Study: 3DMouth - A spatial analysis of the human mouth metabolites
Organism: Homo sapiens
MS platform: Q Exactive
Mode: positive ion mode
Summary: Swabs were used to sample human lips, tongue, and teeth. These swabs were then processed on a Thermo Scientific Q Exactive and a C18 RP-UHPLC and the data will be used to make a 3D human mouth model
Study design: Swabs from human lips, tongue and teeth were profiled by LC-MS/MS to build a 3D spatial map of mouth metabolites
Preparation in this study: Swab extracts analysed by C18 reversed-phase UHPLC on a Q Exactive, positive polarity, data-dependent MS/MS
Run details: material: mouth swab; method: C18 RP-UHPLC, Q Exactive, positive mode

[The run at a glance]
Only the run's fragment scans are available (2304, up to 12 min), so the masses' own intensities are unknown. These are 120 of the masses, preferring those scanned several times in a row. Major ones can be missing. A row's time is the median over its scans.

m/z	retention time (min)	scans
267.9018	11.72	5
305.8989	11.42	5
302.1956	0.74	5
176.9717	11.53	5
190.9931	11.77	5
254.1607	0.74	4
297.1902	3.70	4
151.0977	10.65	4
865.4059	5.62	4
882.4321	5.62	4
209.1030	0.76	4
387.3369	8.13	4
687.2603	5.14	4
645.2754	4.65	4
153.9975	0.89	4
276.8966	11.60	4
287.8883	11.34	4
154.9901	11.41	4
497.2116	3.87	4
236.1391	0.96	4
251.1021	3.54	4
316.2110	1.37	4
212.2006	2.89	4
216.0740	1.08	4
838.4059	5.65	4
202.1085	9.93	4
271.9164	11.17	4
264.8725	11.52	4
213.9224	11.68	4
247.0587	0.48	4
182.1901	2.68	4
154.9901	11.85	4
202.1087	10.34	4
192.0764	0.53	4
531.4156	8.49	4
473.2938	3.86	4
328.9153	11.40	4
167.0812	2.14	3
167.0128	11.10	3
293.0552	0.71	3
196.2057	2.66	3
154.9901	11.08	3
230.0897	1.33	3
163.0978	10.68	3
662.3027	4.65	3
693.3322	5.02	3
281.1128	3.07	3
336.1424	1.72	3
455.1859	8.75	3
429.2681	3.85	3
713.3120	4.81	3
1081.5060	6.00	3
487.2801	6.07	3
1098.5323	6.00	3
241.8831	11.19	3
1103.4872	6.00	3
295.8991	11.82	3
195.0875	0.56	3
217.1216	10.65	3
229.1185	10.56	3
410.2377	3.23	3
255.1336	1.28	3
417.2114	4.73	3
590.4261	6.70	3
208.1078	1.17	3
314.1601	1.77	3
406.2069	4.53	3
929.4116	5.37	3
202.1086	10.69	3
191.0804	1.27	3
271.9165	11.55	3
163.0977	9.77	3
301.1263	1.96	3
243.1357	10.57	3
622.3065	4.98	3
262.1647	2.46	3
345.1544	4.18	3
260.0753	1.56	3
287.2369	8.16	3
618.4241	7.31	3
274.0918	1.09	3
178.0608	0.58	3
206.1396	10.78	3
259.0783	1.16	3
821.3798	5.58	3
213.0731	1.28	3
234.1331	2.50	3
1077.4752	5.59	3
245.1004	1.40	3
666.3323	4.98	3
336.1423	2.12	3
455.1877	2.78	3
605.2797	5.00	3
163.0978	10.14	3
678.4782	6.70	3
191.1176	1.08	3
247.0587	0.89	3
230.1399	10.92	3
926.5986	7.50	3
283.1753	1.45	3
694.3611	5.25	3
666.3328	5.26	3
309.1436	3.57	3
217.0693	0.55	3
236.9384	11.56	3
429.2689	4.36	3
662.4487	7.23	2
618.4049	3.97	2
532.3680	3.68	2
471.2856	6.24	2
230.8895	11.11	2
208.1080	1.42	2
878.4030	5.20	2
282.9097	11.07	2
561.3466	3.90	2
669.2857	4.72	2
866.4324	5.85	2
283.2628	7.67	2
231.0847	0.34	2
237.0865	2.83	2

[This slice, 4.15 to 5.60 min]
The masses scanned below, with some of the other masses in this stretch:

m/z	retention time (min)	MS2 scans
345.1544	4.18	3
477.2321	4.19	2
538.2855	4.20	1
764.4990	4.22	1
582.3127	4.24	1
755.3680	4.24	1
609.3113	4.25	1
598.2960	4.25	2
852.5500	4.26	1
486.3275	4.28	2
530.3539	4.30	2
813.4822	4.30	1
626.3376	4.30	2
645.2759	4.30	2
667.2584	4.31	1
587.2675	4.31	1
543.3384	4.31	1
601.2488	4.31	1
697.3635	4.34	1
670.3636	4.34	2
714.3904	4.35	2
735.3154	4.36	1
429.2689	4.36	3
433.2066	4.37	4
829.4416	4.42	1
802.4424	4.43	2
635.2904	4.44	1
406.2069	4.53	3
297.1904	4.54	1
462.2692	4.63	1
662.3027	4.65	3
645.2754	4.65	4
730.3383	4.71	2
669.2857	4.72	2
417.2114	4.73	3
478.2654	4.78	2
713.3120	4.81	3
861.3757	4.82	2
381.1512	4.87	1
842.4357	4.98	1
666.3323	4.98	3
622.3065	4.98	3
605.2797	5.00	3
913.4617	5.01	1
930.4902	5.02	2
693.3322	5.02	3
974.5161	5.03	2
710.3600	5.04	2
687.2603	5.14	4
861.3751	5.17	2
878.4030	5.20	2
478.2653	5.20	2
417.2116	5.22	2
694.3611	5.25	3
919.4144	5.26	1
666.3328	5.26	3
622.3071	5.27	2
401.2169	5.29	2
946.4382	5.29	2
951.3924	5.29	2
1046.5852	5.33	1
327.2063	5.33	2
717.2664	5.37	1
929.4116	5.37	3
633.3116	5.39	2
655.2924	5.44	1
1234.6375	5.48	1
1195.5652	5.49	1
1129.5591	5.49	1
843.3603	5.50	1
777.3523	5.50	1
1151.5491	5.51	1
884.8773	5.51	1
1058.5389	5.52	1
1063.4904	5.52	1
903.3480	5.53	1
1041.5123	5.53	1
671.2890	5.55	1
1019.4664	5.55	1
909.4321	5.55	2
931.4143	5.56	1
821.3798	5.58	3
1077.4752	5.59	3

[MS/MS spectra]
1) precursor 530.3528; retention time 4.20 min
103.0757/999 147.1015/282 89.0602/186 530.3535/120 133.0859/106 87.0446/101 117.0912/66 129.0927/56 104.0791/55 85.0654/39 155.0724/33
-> [M+NH4]+ of C24H48O11; best candidate, uncertain: C=CCOCCOCCOCCOCCOCCOCCOCCOCCOCCOCCOC. Likely class: Organooxygen compounds.
Chance of each structure for C24H48O11 [M+NH4]+:
- C=CCOCCOCCOCCOCCOCCOCCOCCOCCOCCOCCOC, p=55%
- C=COCCCOCCOCCOCCOCCOCCOCCOCCOCCOCCOC, p=3%
- something else, p=42%
Peak formulas, by exact mass:
- m/z 87.0446 C4H7O2+
- m/z 89.0602 C4H9O2+
- m/z 103.0757 C5H11O2+
- m/z 117.0912 C6H13O2+
- m/z 129.0927 C7H13O2+
- m/z 147.1015 C7H15O3+
- m/z 530.3535 precursor

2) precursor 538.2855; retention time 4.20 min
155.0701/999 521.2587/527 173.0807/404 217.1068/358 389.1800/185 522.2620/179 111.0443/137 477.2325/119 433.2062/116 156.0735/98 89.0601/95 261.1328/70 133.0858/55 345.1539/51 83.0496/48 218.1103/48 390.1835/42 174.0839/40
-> C24H44NO12+; most likely C24H40O12 as [M+NH4]+. No structure assigned. Likely class: Carboxylic acids and derivatives.
Peak formulas, by exact mass:
- m/z 83.0496 C5H7O+
- m/z 89.0601 C4H9O2+
- m/z 111.0443 C6H7O2+
- m/z 173.0807 C8H13O4+
- m/z 217.1068 C10H17O5+
- m/z 261.1328 C12H21O6+
- m/z 345.1539 C16H25O8+
- m/z 389.1800 C18H29O9+
- m/z 433.2062 C20H33O10+
- m/z 477.2325 C22H37O11+
- m/z 521.2587 C24H41O12+

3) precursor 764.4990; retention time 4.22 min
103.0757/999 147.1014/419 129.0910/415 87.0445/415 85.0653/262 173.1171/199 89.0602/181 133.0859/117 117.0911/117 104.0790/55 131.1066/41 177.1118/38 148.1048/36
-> C35H74NO16+; most likely C35H70O16 as [M+NH4]+. No structure assigned.
Peak formulas, by exact mass:
- m/z 85.0653 C5H9O+
- m/z 87.0445 C4H7O2+
- m/z 89.0602 C4H9O2+
- m/z 103.0757 C5H11O2+
- m/z 117.0911 C6H13O2+
- m/z 129.0910 C7H13O2+
- m/z 131.1066 C7H15O2+
- m/z 147.1014 C7H15O3+
- m/z 173.1171 C9H17O3+

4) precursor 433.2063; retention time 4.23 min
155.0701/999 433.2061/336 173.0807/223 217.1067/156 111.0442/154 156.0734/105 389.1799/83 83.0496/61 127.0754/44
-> [M+H]+ of C20H32O10; best candidate, uncertain: 1,4,7,14,17,20-hexaoxacyclohexacosane-8,13,21,26-tetrone, O=C1CCCCC(=O)OCCOCCOC(=O)CCCCC(=O)OCCOCCO1. Likely class: Carboxylic acids and derivatives.
Chance of each structure for C20H32O10 [M+H]+:
- 1,4,7,14,17,20-hexaoxacyclohexacosane-8,13,21,26-tetrone, O=C1CCCCC(=O)OCCOCCOC(=O)CCCCC(=O)OCCOCCO1, p=67%
- something else, p=33%
Peak formulas, by exact mass:
- m/z 83.0496 C5H7O+
- m/z 111.0442 C6H7O2+
- m/z 127.0754 C7H11O2+
- m/z 173.0807 C8H13O4+
- m/z 217.1067 C10H17O5+
- m/z 389.1799 C18H29O9+
- m/z 433.2061 precursor

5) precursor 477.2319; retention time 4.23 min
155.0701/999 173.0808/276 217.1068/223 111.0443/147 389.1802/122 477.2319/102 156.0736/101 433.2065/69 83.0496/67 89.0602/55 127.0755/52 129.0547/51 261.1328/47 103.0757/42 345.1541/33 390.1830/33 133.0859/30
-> C22H37O11+; most likely C22H36O11 as [M+H]+. No structure assigned.
Chance of each structure for C22H36O11 [M+H]+:
- O=C1CCCCC(=O)OCCOCCOC(=O)CCCCC(=O)OCCOCCOCCO1 (in silico), p=20%
- something else, p=80%
Peak formulas, by exact mass:
- m/z 83.0496 C5H7O+
- m/z 89.0602 C4H9O2+
- m/z 103.0757 C5H11O2+
- m/z 111.0443 C6H7O2+
- m/z 127.0755 C7H11O2+
- m/z 129.0547 C6H9O3+
- m/z 173.0808 C8H13O4+
- m/z 217.1068 C10H17O5+
- m/z 261.1328 C12H21O6+
- m/z 389.1802 C18H29O9+
- m/z 433.2065 C20H33O10+
- m/z 477.2319 precursor

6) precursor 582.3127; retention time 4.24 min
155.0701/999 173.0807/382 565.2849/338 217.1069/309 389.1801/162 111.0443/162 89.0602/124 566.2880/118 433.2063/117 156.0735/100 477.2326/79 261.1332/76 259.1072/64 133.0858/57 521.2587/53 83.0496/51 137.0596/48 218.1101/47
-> Best ion formula, uncertain: C26H48NO13+.
Peak formulas, by exact mass:
- m/z 83.0496 C5H7O+
- m/z 89.0602 C4H9O2+
- m/z 111.0443 C6H7O2+
- m/z 137.0596 C8H9O2+
- m/z 173.0807 C8H13O4+
- m/z 217.1069 C10H17O5+
- m/z 261.1332 C12H21O6+
- m/z 389.1801 C18H29O9+
- m/z 433.2063 C20H33O10+
- m/z 477.2326 C22H37O11+
- m/z 521.2587 C24H41O12+
- m/z 565.2849 C26H45O13+

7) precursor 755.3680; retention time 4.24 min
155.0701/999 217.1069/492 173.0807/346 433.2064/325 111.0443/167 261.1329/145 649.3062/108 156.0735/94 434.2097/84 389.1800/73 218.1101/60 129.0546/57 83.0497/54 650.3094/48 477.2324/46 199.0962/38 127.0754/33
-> C34H59O18+; most likely C34H58O18 as [M+H]+. No structure assigned.
Peak formulas, by exact mass:
- m/z 83.0497 C5H7O+
- m/z 111.0443 C6H7O2+
- m/z 129.0546 C6H9O3+
- m/z 173.0807 C8H13O4+
- m/z 217.1069 C10H17O5+
- m/z 261.1329 C12H21O6+
- m/z 389.1800 C18H29O9+
- m/z 433.2064 C20H33O10+
- m/z 477.2324 C22H37O11+
- m/z 649.3062 C30H49O15+

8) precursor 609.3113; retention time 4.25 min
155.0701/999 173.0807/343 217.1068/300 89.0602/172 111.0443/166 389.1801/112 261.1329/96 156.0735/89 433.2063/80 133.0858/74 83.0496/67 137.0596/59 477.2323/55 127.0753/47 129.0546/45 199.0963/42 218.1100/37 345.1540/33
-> Best ion formula, uncertain: C28H49O14+.
Peak formulas, by exact mass:
- m/z 83.0496 C5H7O+
- m/z 89.0602 C4H9O2+
- m/z 111.0443 C6H7O2+
- m/z 127.0753 C7H11O2+
- m/z 129.0546 C6H9O3+
- m/z 137.0596 C8H9O2+
- m/z 173.0807 C8H13O4+
- m/z 199.0963 C10H15O4+
- m/z 217.1068 C10H17O5+
- m/z 261.1329 C12H21O6+
- m/z 389.1801 C18H29O9+
- m/z 433.2063 C20H33O10+
- m/z 477.2323 C22H37O11+

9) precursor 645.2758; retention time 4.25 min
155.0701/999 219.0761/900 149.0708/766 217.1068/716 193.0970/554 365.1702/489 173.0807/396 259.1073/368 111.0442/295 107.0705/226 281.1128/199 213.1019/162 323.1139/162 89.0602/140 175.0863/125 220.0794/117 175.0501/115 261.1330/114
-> Best ion formula, uncertain: C28H46NaO15+. Another ion of the same compound would help confirm this.

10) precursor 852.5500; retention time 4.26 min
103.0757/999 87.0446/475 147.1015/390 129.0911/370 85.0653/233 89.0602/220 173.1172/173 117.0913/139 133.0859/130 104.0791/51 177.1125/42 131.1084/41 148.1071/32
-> Low-mass fragments fit 89.0602 C4H9O2+, 87.0446 C4H7O2+. Commonly read as 89.0602 (polyethylene glycol unit), though other structures fit. No formula scored well. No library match.

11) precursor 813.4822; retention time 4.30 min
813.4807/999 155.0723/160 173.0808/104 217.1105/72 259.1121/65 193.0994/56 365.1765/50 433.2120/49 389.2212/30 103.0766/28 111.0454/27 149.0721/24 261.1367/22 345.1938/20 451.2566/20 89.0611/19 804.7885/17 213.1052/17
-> Low-mass fragments fit 111.0454 C6H7O2+, 89.0611 C4H9O2+. No formula scored well. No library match.

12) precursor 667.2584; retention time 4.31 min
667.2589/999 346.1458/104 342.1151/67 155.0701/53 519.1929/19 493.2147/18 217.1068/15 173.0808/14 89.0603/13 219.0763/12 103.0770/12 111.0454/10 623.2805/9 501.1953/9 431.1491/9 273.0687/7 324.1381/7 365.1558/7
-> Low-mass fragments fit 111.0454 C6H7O2+, 103.0770 C5H11O2+, 89.0603 C4H9O2+. No formula scored well. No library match.

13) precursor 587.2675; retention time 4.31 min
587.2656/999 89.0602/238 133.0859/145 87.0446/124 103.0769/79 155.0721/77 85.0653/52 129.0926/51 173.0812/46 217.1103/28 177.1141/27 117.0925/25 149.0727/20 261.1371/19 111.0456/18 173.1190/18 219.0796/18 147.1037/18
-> Best ion formula, uncertain: C26H44NaO13+. Another ion of the same compound would help confirm this.
Peak formulas, by exact mass:
- m/z 85.0653 C5H9O+
- m/z 87.0446 C4H7O2+
- m/z 89.0602 C4H9O2+
- m/z 103.0769 C5H11O2+
- m/z 111.0456 C6H7O2+
- m/z 117.0925 C6H13O2+
- m/z 129.0926 C7H13O2+
- m/z 173.0812 C8H13O4+
- m/z 173.1190 C9H17O3+
- m/z 177.1141 C8H17O4+
- m/z 587.2656 precursor

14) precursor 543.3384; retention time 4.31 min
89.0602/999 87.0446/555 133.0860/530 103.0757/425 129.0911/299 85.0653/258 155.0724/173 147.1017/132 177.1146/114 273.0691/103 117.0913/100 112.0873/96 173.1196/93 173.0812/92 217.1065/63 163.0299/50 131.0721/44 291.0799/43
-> C25H51O12+; most likely C25H50O12 as [M+H]+. No structure assigned. Likely class: Organooxygen compounds.
Peak formulas, by exact mass:
- m/z 85.0653 C5H9O+
- m/z 87.0446 C4H7O2+
- m/z 89.0602 C4H9O2+
- m/z 103.0757 C5H11O2+
- m/z 117.0913 C6H13O2+
- m/z 129.0911 C7H13O2+
- m/z 131.0721 C6H11O3+
- m/z 147.1017 C7H15O3+
- m/z 173.0812 C8H13O4+
- m/z 217.1065 C10H17O5+

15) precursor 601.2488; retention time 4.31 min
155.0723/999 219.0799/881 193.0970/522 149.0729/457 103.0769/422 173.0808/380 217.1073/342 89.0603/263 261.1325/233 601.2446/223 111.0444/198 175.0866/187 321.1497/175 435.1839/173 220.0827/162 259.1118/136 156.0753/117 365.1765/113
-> C26H42NaO14+; most likely C26H42O14 as [M+Na]+. No structure assigned. Another ion of the same compound would help confirm this.
Peak formulas, by exact mass:
- m/z 89.0603 C4H9O2+
- m/z 103.0769 C5H11O2+
- m/z 111.0444 C6H7O2+
- m/z 173.0808 C8H13O4+
- m/z 601.2446 precursor

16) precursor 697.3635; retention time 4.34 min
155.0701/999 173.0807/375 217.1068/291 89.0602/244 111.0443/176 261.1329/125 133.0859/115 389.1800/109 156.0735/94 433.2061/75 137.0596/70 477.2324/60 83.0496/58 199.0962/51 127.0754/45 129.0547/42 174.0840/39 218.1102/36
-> Best ion formula, uncertain: C32H57O16+. Another ion of the same compound would help confirm this.
Peak formulas, by exact mass:
- m/z 83.0496 C5H7O+
- m/z 89.0602 C4H9O2+
- m/z 111.0443 C6H7O2+
- m/z 127.0754 C7H11O2+
- m/z 129.0547 C6H9O3+
- m/z 137.0596 C8H9O2+
- m/z 173.0807 C8H13O4+
- m/z 199.0962 C10H15O4+
- m/z 217.1068 C10H17O5+
- m/z 261.1329 C12H21O6+
- m/z 389.1800 C18H29O9+
- m/z 433.2061 C20H33O10+
- m/z 477.2324 C22H37O11+

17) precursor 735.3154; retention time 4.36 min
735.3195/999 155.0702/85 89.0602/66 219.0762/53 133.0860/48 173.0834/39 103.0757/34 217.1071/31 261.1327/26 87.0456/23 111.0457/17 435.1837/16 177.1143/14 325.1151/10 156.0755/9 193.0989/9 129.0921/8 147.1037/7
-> Low-mass fragments fit 111.0457 C6H7O2+, 89.0602 C4H9O2+, 87.0456 C4H7O2+. Commonly read as 89.0602 (polyethylene glycol unit), though other structures fit. No formula scored well. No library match.

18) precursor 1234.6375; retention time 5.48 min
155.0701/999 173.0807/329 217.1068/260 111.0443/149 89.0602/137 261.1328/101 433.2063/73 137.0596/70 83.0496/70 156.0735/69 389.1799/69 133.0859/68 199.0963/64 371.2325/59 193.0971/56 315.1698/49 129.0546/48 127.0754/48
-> Best ion formula, uncertain: C56H100NO28+. Another ion of the same compound would help confirm this.
Peak formulas, by exact mass:
- m/z 83.0496 C5H7O+
- m/z 89.0602 C4H9O2+
- m/z 111.0443 C6H7O2+
- m/z 127.0754 C7H11O2+
- m/z 129.0546 C6H9O3+
- m/z 137.0596 C8H9O2+
- m/z 173.0807 C8H13O4+
- m/z 199.0963 C10H15O4+
- m/z 217.1068 C10H17O5+
- m/z 261.1328 C12H21O6+
- m/z 389.1799 C18H29O9+

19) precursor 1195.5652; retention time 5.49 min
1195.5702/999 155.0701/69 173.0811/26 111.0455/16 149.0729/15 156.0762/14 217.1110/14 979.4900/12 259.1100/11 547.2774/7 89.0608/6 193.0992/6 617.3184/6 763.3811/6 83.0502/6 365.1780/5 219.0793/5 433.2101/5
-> Low-mass fragments fit 111.0455 C6H7O2+, 89.0608 C4H9O2+. No formula scored well. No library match.

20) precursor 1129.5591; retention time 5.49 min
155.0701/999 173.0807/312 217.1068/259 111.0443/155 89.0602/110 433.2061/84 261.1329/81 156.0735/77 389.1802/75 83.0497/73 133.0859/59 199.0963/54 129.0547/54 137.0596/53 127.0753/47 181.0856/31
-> C52H89O26+; most likely C26H44O13 as [2M+H]+. No structure assigned. Another ion of the same compound would help confirm this.
Peak formulas, by exact mass:
- m/z 83.0497 C5H7O+
- m/z 89.0602 C4H9O2+
- m/z 111.0443 C6H7O2+
- m/z 127.0753 C7H11O2+
- m/z 129.0547 C6H9O3+
- m/z 137.0596 C8H9O2+
- m/z 173.0807 C8H13O4+
- m/z 199.0963 C10H15O4+
- m/z 217.1068 C10H17O5+
- m/z 261.1329 C12H21O6+
- m/z 389.1802 C18H29O9+

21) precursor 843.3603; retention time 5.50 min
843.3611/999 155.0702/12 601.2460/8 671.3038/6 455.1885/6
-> C38H60NaO19+; most likely C38H60O19 as [M+Na]+. No structure assigned. Another ion of the same compound would help confirm this.
Peak formulas, by exact mass:
- m/z 671.3038 C36H47O12+
- m/z 843.3611 precursor

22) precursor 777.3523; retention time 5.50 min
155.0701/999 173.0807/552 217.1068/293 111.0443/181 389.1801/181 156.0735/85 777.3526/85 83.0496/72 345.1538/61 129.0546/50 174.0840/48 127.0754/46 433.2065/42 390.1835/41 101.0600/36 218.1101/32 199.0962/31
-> C36H57O18+; most likely C18H28O9 as [2M+H]+. No structure assigned. Another ion of the same compound would help confirm this.
Peak formulas, by exact mass:
- m/z 83.0496 C5H7O+
- m/z 111.0443 C6H7O2+
- m/z 127.0754 C7H11O2+
- m/z 129.0546 C6H9O3+
- m/z 173.0807 C8H13O4+
- m/z 217.1068 C10H17O5+
- m/z 345.1538 C16H25O8+
- m/z 389.1801 C18H29O9+
- m/z 433.2065 C20H33O10+
- m/z 777.3526 precursor

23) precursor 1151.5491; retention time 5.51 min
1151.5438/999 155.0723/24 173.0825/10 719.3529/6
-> Appears at about the same time as scan 20, and together they fit one molecule, C26H44O13, as [2M+H]+ there and [2M+Na]+ here. So this ion is probably C52H88NaO26+.

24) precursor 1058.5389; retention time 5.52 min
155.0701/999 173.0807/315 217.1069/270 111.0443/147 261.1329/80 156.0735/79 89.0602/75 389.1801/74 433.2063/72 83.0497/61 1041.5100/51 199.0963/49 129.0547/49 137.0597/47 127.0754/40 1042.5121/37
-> Best ion formula, uncertain: C48H84NO24+.
Peak formulas, by exact mass:
- m/z 83.0497 C5H7O+
- m/z 89.0602 C4H9O2+
- m/z 111.0443 C6H7O2+
- m/z 127.0754 C7H11O2+
- m/z 129.0547 C6H9O3+
- m/z 137.0597 C8H9O2+
- m/z 173.0807 C8H13O4+
- m/z 199.0963 C10H15O4+
- m/z 217.1069 C10H17O5+
- m/z 261.1329 C12H21O6+
- m/z 389.1801 C18H29O9+
- m/z 1041.5100 C48H81O24+

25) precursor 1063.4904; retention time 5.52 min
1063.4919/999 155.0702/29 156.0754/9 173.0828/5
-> Best ion formula, uncertain: C48H80NaO24+. Another ion of the same compound would help confirm this.
Peak formulas, by exact mass:
- m/z 173.0828 C8H13O4+
- m/z 1063.4919 precursor

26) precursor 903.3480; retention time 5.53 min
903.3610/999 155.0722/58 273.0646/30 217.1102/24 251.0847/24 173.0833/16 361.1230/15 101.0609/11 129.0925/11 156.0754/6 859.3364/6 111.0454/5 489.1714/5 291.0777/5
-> Low-mass fragments fit 129.0925 C7H13O2+, 111.0454 C6H7O2+. No formula scored well. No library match.

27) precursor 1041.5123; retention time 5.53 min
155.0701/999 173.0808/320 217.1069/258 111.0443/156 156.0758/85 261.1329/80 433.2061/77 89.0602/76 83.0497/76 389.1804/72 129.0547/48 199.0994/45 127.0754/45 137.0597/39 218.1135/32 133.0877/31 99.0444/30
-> Best ion formula, uncertain: C48H81O24+. Another ion of the same compound would help confirm this.
Peak formulas, by exact mass:
- m/z 83.0497 C5H7O+
- m/z 89.0602 C4H9O2+
- m/z 111.0443 C6H7O2+
- m/z 127.0754 C7H11O2+
- m/z 129.0547 C6H9O3+
- m/z 173.0808 C8H13O4+
- m/z 217.1069 C10H17O5+
- m/z 261.1329 C12H21O6+
- m/z 389.1804 C18H29O9+

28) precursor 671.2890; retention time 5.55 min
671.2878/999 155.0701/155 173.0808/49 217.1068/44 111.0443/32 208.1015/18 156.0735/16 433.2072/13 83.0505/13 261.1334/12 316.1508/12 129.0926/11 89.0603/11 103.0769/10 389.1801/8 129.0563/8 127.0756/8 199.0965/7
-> C30H48NaO15+; most likely C30H48O15 as [M+Na]+. No structure assigned. Another ion of the same compound would help confirm this.
Peak formulas, by exact mass:
- m/z 83.0505 C5H7O+
- m/z 89.0603 C4H9O2+
- m/z 103.0769 C5H11O2+
- m/z 111.0443 C6H7O2+
- m/z 127.0756 C7H11O2+
- m/z 129.0563 C6H9O3+
- m/z 129.0926 C7H13O2+
- m/z 173.0808 C8H13O4+
- m/z 671.2878 precursor

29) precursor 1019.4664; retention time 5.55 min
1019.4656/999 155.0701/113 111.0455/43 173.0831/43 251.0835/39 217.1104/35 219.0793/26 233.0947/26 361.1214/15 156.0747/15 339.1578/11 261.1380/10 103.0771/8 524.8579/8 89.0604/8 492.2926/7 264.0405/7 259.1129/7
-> Low-mass fragments fit 111.0455 C6H7O2+, 103.0771 C5H11O2+, 89.0604 C4H9O2+. No formula scored well. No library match.

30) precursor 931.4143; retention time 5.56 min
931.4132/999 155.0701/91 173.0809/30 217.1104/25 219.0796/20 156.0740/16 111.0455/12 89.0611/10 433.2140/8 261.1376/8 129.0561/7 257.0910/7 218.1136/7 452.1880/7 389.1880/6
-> Low-mass fragments fit 111.0455 C6H7O2+, 89.0611 C4H9O2+. No formula scored well. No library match.

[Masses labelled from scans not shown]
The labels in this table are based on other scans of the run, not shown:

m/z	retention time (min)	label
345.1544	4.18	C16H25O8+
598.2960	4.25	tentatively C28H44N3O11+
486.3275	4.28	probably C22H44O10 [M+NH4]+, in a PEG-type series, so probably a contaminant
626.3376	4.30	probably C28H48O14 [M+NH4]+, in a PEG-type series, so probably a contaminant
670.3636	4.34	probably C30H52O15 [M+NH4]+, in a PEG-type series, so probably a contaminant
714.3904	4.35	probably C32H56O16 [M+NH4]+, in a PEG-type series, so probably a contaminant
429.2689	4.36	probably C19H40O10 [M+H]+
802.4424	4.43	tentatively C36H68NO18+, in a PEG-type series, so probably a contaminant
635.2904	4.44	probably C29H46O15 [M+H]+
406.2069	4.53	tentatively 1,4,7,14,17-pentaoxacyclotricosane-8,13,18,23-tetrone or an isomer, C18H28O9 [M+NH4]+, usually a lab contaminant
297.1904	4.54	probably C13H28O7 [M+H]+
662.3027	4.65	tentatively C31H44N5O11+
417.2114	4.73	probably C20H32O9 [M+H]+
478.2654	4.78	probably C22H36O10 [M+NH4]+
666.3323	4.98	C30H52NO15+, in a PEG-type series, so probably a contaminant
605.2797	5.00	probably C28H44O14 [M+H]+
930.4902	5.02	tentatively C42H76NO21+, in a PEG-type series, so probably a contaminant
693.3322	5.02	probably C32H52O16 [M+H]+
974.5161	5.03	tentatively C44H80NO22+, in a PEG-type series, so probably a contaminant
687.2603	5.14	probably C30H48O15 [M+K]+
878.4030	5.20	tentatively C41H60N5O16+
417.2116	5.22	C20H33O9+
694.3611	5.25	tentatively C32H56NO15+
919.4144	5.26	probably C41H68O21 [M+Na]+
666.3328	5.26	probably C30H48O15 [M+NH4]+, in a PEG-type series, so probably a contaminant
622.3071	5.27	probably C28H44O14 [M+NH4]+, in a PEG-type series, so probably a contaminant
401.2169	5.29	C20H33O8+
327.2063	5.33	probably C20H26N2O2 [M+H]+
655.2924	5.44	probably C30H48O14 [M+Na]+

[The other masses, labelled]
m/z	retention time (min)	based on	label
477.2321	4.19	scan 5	probably C22H36O11 [M+H]+, in a PEG-type series, so probably a contaminant
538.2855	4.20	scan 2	probably C24H40O12 [M+NH4]+, in a PEG-type series, so probably a contaminant
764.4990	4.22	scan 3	probably C35H70O16 [M+NH4]+, in a PEG-type series, so probably a contaminant
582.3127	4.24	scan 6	tentatively C26H48NO13+, in a PEG-type series, so probably a contaminant
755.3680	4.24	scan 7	probably C34H58O18 [M+H]+
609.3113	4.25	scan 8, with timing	probably [M+H]+ of the molecule that gives 626.3376 (C28H48O14), in a PEG-type series, so probably a contaminant
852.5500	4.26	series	likely a PEG-type polymer or detergent, one of a series with steps of C2H4O
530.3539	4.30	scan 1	tentatively C=CCOCCOCCOCCOCCOCCOCCOCCOCCOCCOCCOC, C24H48O11 [M+NH4]+, usually a lab contaminant
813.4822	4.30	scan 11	no label
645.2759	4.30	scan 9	tentatively C28H46NaO15+
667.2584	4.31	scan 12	no label
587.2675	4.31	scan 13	tentatively C26H44NaO13+
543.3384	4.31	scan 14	probably C25H50O12 [M+H]+
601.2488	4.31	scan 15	probably C26H42O14 [M+Na]+
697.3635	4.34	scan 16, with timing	probably [M+H]+ of the molecule that gives 714.3904 (C32H56O16), in a PEG-type series, so probably a contaminant
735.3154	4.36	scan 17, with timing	probably [M+K]+ of the molecule that gives 714.3904 (C32H56O16), in a PEG-type series, so probably a contaminant
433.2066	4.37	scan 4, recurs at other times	tentatively 1,4,7,14,17,20-hexaoxacyclohexacosane-8,13,21,26-tetrone, C20H32O10 [M+H]+, usually a lab contaminant (perhaps background, or a peak's tail)
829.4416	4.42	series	likely a PEG-type polymer or detergent, one of a series with steps of C2H4O
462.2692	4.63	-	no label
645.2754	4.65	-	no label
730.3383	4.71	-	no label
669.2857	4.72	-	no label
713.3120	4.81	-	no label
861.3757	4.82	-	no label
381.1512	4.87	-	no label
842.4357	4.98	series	likely a PEG-type polymer or detergent, one of a series with steps of C2H4O
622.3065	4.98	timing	probably [M+NH4]+ of the molecule that gives 605.2797 (C28H44O14)
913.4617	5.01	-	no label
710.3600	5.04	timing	probably [M+NH4]+ of the molecule that gives 693.3322 (C32H52O16)
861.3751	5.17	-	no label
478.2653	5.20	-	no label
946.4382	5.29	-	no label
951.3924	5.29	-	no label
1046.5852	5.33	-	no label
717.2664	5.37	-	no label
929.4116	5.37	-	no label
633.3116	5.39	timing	probably [M+H]+ of the molecule that gives 655.2924 (C30H48O14)
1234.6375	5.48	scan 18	tentatively C56H100NO28+
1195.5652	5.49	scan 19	no label
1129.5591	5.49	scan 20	probably C26H44O13 [2M+H]+
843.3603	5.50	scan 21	probably C38H60O19 [M+Na]+, in a PEG-type series, so probably a contaminant
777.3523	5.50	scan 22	probably C18H28O9 [2M+H]+
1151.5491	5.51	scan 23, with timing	probably [2M+Na]+ of the molecule that gives 1129.5591 (C26H44O13)
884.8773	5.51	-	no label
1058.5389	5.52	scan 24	tentatively C48H84NO24+, in a PEG-type series, so probably a contaminant
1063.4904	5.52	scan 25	tentatively C48H80NaO24+, in a PEG-type series, so probably a contaminant
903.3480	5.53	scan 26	no label
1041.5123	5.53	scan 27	tentatively C48H81O24+
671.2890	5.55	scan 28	probably C30H48O15 [M+Na]+
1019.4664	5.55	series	likely a PEG-type polymer or detergent, one of a series with steps of C2H4O
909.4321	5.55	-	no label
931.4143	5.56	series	likely a PEG-type polymer or detergent, one of a series with steps of C2H4O
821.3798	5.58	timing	probably [M+H]+ of the molecule that gives 843.3603 (C38H60O19), in a PEG-type series, so probably a contaminant
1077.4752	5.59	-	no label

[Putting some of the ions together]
- At 4.30 min, 2 masses probably come from one molecule, C28H48O14, in a PEG-type series, so probably a contaminant: 626.3376 [M+NH4]+ and 609.3113 [M+H]+.
- At 4.35 min, 3 masses probably come from one molecule, C32H56O16, in a PEG-type series, so probably a contaminant: 714.3904 [M+NH4]+, 697.3635 [M+H]+ and 735.3154 [M+K]+.
- At 5.00 min, 2 masses probably come from one molecule, C28H44O14: 605.2797 [M+H]+ and 622.3065 [M+NH4]+.
- At 5.02 min, 2 masses probably come from one molecule, C32H52O16: 693.3322 [M+H]+ and 710.3600 [M+NH4]+.
- At 5.44 min, 2 masses probably come from one molecule, C30H48O14: 655.2924 [M+Na]+ and 633.3116 [M+H]+.
- At 5.49 min, 2 masses probably come from one molecule, C26H44O13: 1129.5591 [2M+H]+ and 1151.5491 [2M+Na]+.
- At 5.50 min, 2 masses probably come from one molecule, C38H60O19, in a PEG-type series, so probably a contaminant: 843.3603 [M+Na]+ and 821.3798 [M+H]+.